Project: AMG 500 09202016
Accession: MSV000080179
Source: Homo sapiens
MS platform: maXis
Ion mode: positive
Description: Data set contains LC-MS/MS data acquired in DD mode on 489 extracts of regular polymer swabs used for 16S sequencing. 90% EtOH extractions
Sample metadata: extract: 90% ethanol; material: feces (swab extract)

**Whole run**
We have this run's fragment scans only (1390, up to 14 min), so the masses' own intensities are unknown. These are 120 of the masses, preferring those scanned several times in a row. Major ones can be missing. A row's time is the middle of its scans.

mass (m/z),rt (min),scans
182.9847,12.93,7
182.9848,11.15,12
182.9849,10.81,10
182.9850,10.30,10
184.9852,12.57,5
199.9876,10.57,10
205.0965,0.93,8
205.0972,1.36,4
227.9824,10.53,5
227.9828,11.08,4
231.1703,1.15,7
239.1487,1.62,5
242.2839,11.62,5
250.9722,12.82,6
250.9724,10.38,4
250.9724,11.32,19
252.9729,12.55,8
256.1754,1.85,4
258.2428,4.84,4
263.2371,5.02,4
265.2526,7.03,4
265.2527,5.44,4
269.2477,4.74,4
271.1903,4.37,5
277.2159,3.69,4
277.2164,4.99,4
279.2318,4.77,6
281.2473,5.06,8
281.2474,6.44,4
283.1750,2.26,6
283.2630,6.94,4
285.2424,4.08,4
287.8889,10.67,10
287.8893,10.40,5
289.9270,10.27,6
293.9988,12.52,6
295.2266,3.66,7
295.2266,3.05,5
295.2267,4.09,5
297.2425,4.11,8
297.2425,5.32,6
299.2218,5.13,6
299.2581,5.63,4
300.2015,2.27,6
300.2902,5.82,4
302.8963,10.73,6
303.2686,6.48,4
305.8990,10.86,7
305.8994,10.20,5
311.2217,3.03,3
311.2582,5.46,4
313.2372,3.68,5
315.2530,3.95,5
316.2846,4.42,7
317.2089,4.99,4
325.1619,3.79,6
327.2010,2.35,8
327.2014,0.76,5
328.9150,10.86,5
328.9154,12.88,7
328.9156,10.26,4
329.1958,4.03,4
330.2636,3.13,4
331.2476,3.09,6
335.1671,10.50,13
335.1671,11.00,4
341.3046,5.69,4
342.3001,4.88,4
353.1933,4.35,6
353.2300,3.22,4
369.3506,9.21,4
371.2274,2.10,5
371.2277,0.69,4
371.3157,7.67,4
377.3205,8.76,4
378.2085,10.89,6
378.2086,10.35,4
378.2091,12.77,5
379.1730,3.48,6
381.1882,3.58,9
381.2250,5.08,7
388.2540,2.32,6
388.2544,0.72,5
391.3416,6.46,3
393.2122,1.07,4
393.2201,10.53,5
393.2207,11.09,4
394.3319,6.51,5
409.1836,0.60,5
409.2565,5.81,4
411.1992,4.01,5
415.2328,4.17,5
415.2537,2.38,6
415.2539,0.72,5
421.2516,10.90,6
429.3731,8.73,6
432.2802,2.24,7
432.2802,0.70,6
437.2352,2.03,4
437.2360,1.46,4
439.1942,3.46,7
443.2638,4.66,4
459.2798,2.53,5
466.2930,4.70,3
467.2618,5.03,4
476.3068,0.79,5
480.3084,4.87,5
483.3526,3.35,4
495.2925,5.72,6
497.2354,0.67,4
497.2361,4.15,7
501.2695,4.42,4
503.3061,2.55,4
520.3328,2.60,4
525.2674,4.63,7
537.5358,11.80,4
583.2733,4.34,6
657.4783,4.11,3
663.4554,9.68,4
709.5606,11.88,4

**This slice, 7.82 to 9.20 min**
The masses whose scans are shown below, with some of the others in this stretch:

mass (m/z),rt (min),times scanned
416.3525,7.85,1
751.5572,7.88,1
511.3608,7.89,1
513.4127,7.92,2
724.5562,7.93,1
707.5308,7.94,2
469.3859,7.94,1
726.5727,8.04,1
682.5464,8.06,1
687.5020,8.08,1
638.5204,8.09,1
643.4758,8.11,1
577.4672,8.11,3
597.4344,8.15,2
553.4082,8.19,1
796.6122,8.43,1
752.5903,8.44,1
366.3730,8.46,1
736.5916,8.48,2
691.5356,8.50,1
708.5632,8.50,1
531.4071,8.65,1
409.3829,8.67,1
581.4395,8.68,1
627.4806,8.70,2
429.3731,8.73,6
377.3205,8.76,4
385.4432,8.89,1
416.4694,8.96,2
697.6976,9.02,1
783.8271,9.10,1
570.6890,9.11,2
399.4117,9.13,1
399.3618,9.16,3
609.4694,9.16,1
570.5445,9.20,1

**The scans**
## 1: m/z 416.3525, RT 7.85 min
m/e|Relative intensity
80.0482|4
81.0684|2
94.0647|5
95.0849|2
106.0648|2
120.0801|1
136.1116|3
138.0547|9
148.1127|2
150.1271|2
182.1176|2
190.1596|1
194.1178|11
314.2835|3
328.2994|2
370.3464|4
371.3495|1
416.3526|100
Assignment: C27H46NO2+; most likely C27H45NO2 as [M+H]+. No structure assigned. Confidence 0.77.
Peaks:
- 80.0482: C5H6N+
- 94.0647: C6H8N+
- 95.0849: C7H11+
- 106.0648: C7H8N+
- 120.0801: C8H10N+
- 136.1116: C9H14N+
- 138.0547: C7H8NO2+
- 150.1271: C10H16N+
- 182.1176: C10H16NO2+
- 314.2835: C22H36N+
- 328.2994: C23H38N+
- 370.3464: C26H44N+
- 416.3526: C27H46NO2+ (precursor)

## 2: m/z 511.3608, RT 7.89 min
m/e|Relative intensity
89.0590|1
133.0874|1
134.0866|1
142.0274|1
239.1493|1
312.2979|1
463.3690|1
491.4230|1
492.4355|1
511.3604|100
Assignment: Ion formula probably C29H51O7+. This scan alone may not settle the call.

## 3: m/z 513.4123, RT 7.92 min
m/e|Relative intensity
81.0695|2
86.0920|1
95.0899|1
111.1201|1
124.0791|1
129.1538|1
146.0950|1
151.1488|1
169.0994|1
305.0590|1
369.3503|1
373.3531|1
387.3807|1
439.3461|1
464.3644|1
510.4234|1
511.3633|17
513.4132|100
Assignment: Ion formula C28H58NaO6+; adduct and structure open. This ion alone may not settle the call.

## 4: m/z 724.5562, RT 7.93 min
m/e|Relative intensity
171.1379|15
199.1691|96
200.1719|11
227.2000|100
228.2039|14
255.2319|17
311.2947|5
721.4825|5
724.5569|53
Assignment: C38H78NO11+; most likely C38H74O11 as [M+NH4]+. No structure assigned. Confidence 0.98. Likely class: Glycerolipids.
Peaks:
- 171.1379: C10H19O2+
- 199.1691: C12H23O2+
- 227.2000: C14H27O2+
- 724.5569: C38H78NO11+ (precursor)

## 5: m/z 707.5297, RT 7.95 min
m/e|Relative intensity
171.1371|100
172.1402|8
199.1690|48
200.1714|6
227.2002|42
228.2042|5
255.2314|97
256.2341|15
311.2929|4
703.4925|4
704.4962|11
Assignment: Comes out with scan 4, and together they fit one molecule, C38H74O11, as [M+NH4]+ there and [M+H]+ here. That would make the ion C38H75O11+.
Peaks:
- 171.1371: C10H19O2+
- 199.1690: C12H23O2+
- 227.2002: C14H27O2+
- 255.2314: C16H31O2+
Ranked candidates for C38H74O11 [M+H]+:
- CCCCCCCCCCCCCC(=O)OCCOCCOCCOCCOCCOCCOCCOCCOC(=O)CCCCCCC (in silico), p=0.14
- none of these, p=0.86

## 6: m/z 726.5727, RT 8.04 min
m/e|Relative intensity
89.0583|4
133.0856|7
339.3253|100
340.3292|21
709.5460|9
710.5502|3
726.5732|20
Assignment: C38H80NO11+; most likely C38H76O11 as [M+NH4]+. No structure assigned. Confidence 0.77.
Peaks:
- 339.3253: C22H43O2+
- 726.5732: C38H80NO11+ (precursor)
Ranked candidates for C38H76O11 [M+NH4]+:
- CCCCCCCCC=CCCCCCCCCOCCOCCOCCOCCOCCOCCOCCOCCOCCOCCO, p=0.23
- CCCCCCCCCCCCCCCCCCCC(=O)OCCOCCOCCOCCOCCOCCOCCOCCOCCO (in silico), p=0.11
- none of these, p=0.66

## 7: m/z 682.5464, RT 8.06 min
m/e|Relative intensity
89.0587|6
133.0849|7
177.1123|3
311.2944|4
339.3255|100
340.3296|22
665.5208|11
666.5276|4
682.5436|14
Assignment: C36H76NO10+; most likely C36H72O10 as [M+NH4]+. No structure assigned. Confidence 0.87.
Peaks:
- 339.3255: C22H43O2+
- 682.5436: C36H76NO10+ (precursor)
Ranked candidates for C36H72O10 [M+NH4]+:
- CCCCCCCCCCCCCCCCCCCC(=O)OCCOCCOCCOCCOCCOCCOCCOCCO (in silico), p=0.18
- CCCCCCCCC=CCCCCCCCCOCCOCCOCCOCCOCCOCCOCCOCCOCCO, p=0.05
- none of these, p=0.77

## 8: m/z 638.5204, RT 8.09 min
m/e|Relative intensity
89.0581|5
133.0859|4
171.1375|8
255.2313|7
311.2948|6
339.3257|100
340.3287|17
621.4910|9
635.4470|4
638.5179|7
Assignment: C34H72NO9+; most likely C34H68O9 as [M+NH4]+. No structure assigned.

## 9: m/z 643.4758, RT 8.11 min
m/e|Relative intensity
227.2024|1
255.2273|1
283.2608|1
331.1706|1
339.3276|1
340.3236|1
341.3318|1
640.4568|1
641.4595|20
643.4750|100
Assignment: Appears at about the same time as scan 8, and the two masses fit one molecule, C34H68O9, as [M+NH4]+ there and [M+Na]+ here. So this ion is probably C34H68NaO9+.

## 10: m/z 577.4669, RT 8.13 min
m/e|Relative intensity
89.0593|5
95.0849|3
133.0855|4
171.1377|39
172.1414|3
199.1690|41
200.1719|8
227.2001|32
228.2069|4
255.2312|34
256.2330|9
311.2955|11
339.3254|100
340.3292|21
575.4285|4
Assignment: C32H65O8+; most likely C32H64O8 as [M+H]+. No structure assigned. Confidence 0.73.
Peaks:
- 171.1377: C10H19O2+
- 199.1690: C12H23O2+
- 227.2001: C14H27O2+
- 255.2312: C16H31O2+
- 339.3254: C22H43O2+

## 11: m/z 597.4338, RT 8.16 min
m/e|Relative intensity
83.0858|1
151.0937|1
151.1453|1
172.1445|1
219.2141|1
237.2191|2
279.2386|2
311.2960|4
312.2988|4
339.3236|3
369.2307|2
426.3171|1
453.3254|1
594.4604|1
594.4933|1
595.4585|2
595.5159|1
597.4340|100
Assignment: Ion formula probably C32H62NaO8+. This ion alone may not settle the call.

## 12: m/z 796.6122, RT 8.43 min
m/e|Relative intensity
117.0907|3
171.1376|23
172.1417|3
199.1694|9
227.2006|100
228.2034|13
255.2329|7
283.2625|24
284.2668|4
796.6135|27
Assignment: C42H86NO12+; most likely C42H82O12 as [M+NH4]+. No structure assigned.

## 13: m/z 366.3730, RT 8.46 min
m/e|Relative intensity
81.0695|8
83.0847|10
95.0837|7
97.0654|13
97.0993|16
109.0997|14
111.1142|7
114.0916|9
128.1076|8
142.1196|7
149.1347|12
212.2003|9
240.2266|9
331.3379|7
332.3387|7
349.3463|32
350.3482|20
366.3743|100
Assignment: Neutral losses: NH3 to 349.3463. By mass alone: 83.0847 C6H11+, 81.0695 C6H9+.

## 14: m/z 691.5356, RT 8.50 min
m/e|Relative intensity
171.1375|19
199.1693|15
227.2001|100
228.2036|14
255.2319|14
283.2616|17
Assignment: Ion formula probably C38H75O10+. This ion alone may not settle the call. Confidence 0.80.
Peaks:
- 171.1375: C10H19O2+
- 199.1693: C12H23O2+
- 227.2001: C14H27O2+
- 283.2616: C18H35O2+

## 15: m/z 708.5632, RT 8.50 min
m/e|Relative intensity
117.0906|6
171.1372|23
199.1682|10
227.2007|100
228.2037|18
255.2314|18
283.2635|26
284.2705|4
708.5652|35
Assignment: C38H78NO10+; most likely C38H74O10 as [M+NH4]+. No structure assigned.

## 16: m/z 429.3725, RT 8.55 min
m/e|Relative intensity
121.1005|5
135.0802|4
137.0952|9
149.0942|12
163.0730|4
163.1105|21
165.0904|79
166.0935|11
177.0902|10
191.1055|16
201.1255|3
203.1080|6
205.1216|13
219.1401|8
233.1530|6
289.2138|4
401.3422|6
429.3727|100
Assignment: Ion formula C29H49O2+; adduct and structure open. Confidence 0.99. Likely class: Prenol lipids.
Peaks:
- 121.1005: C9H13+
- 135.0802: C9H11O+
- 137.0952: C9H13O+
- 163.1105: C11H15O+
- 165.0904: C10H13O2+
- 177.0902: C11H13O2+
- 191.1055: C12H15O2+
- 205.1216: C13H17O2+
- 233.1530: C15H21O2+
- 289.2138: C19H29O2+
- 429.3727: C29H49O2+ (precursor)

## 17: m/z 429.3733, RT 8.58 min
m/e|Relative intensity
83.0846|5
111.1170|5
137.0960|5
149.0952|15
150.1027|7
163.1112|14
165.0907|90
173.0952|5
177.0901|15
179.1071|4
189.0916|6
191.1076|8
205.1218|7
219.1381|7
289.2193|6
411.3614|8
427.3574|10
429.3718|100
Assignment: Ion formula C29H49O2+; adduct and structure open. Confidence 0.96. Likely class: Prenol lipids.
Peaks:
- 83.0846: C6H11+
- 111.1170: C8H15+
- 137.0960: C9H13O+
- 149.0952: C10H13O+
- 163.1112: C11H15O+
- 165.0907: C10H13O2+
- 173.0952: C12H13O+
- 177.0901: C11H13O2+
- 205.1218: C13H17O2+
- 411.3614: C29H47O+
- 429.3718: C29H49O2+ (precursor)

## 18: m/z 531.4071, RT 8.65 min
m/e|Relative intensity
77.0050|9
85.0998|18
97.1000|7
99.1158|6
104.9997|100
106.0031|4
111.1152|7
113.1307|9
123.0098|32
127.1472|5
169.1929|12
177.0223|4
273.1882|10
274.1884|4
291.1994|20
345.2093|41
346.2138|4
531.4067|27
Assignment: C30H58O5S, [M+H]+, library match (level 2). SMILES CCCCCCCCCCCCOC(=O)CCSCCC(=O)OCCCCCCC(O)CCCCC Branching and double-bond position are not determined by this spectrum.
Peaks:
- 77.0050: C2H5OS+
- 97.1000: C7H13+
- 99.1158: C7H15+
- 104.9997: C3H5O2S+
- 123.0098: C3H7O3S+
- 127.1472: C9H19+
- 345.2093: C18H33O4S+
- 531.4067: C30H59O5S+ (precursor)

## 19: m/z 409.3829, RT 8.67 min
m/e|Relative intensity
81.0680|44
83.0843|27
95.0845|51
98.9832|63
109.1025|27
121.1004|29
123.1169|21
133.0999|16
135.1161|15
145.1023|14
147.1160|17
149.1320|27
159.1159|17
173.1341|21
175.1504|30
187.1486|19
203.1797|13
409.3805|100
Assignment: Ion formula C30H49+; adduct and structure open.

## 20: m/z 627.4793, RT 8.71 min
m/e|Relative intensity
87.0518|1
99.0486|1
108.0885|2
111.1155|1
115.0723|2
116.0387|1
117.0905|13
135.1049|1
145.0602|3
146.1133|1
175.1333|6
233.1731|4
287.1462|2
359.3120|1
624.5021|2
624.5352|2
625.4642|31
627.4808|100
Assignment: Ion formula probably C34H68NaO8+. This ion alone may not settle the call.

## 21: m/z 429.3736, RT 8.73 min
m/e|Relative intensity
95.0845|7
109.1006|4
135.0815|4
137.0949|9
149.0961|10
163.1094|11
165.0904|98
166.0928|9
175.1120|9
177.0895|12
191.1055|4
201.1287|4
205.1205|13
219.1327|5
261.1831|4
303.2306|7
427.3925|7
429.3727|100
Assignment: Ion formula C29H49O2+; adduct and structure open. Confidence 0.99. Likely class: Prenol lipids.
Peaks:
- 95.0845: C7H11+
- 137.0949: C9H13O+
- 149.0961: C10H13O+
- 165.0904: C10H13O2+
- 177.0895: C11H13O2+
- 191.1055: C12H15O2+
- 205.1205: C13H17O2+
- 261.1831: C17H25O2+
- 303.2306: C20H31O2+
- 429.3727: C29H49O2+ (precursor)
Ranked candidates:
- Cc1c(C)c2c(c(C)c1O)C=CC(C)(CCCC(C)CCCC(C)CCCC(C)C)O2 as [M+H]+, p=0.12
- Tocopherylquinone, CC1=C(C)C(=O)C(CCC(C)(O)CCCC(C)CCCC(C)CCCC(C)C)=C(C)C1=O as [M+H-H2O]+, p=0.09
- Cc1c(C)c2c(c(C)c1O)CCC(C)(CCCC(C)CCCC(C)CCCC(C)(C)O)O2 as [M+H-H2O]+, p=0.04
- 13-hydroxy-alpha-tocopherol, Cc1c(C)c2c(c(C)c1O)CCC(C)(CCCC(C)CCCC(C)CCCC(C)CO)O2 as [M+H-H2O]+, p=0.03
- none of these, p=0.72

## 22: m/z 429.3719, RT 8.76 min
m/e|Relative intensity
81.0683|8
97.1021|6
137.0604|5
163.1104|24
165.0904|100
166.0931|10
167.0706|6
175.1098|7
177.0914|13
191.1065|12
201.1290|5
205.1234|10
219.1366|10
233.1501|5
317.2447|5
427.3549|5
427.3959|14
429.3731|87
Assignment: Ion formula C29H49O2+; adduct and structure open. Confidence 0.99.
Peaks:
- 163.1104: C11H15O+
- 165.0904: C10H13O2+
- 191.1065: C12H15O2+
- 219.1366: C14H19O2+
- 429.3731: C29H49O2+ (precursor)

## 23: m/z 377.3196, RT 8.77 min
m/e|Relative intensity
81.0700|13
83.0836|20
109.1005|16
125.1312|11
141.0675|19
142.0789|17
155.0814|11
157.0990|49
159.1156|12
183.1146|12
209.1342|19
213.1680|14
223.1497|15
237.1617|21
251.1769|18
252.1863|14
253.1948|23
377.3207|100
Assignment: Ion formula C28H41+; adduct and structure open. This scan alone may not settle the call.

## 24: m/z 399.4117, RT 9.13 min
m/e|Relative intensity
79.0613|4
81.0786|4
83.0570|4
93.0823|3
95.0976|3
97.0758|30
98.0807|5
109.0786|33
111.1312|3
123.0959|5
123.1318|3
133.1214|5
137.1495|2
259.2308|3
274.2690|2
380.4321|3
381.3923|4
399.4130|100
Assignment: By mass alone: 133.1214 C7H17O2+, 97.0758 C5H9N2+.

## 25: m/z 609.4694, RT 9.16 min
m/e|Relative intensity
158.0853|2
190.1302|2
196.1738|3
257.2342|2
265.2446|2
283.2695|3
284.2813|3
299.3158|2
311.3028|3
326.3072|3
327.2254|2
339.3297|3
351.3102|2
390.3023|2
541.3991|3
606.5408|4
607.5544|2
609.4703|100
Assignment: Ion formula probably C34H66NaO7+. This ion alone may not settle the call.

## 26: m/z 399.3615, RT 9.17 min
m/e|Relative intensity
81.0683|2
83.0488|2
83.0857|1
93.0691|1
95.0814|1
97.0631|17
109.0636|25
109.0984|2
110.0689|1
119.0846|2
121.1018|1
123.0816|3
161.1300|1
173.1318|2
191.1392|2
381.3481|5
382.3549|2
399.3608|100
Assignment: Ion formula C28H47O+; adduct and structure open. This scan alone may not settle the call.

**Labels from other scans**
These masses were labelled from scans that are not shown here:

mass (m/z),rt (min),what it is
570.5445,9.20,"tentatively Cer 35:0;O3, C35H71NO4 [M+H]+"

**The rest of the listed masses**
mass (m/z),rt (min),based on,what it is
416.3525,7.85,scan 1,probably C27H45NO2 [M+H]+
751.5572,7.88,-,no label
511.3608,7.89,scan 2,tentatively C29H51O7+
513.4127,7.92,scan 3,probably C28H58NaO6+
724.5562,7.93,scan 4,probably C38H74O11 [M+NH4]+
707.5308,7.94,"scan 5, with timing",probably [M+H]+ of the molecule that gives 724.5562 (C38H74O11)
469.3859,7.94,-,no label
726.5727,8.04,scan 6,probably C38H76O11 [M+NH4]+
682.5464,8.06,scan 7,probably C36H72O10 [M+NH4]+
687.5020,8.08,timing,probably [M+Na]+ of the molecule that gives 682.5464 (C36H72O10)
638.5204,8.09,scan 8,probably C34H68O9 [M+NH4]+
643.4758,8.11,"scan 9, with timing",probably [M+Na]+ of the molecule that gives 638.5204 (C34H68O9)
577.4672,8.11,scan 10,probably C32H64O8 [M+H]+
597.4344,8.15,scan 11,tentatively C32H62NaO8+
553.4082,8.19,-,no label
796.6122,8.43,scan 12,probably C42H82O12 [M+NH4]+
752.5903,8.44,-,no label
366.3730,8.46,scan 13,no label
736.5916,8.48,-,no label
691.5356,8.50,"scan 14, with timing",probably [M+H]+ of the molecule that gives 708.5632 (C38H74O10)
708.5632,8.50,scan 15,probably C38H74O10 [M+NH4]+
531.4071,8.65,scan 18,"putatively CCCCCCCCCCCCOC(=O)CCSCCC(=O)OCCCCCCC(O)CCCCC or an isomer, C30H58O5S [M+H]+, usually a lab contaminant"
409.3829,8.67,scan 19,probably C30H49+
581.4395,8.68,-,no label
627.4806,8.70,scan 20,tentatively C34H68NaO8+
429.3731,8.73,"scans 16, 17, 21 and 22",C29H49O2+
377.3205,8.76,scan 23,probably C28H41+
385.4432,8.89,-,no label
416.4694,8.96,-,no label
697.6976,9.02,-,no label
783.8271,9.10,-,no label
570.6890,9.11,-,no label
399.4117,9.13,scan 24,no label
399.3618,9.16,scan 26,probably C28H47O+
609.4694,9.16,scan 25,tentatively C34H66NaO7+

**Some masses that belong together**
- At 7.93 min, 2 masses probably come from one molecule, C38H74O11: 724.5562 [M+NH4]+ and 707.5308 [M+H]+.
- At 8.06 min, 2 masses probably come from one molecule, C36H72O10: 682.5464 [M+NH4]+ and 687.5020 [M+Na]+.
- At 8.09 min, 2 masses probably come from one molecule, C34H68O9: 638.5204 [M+NH4]+ and 643.4758 [M+Na]+.
- At 8.50 min, 2 masses probably come from one molecule, C38H74O10: 708.5632 [M+NH4]+ and 691.5356 [M+H]+.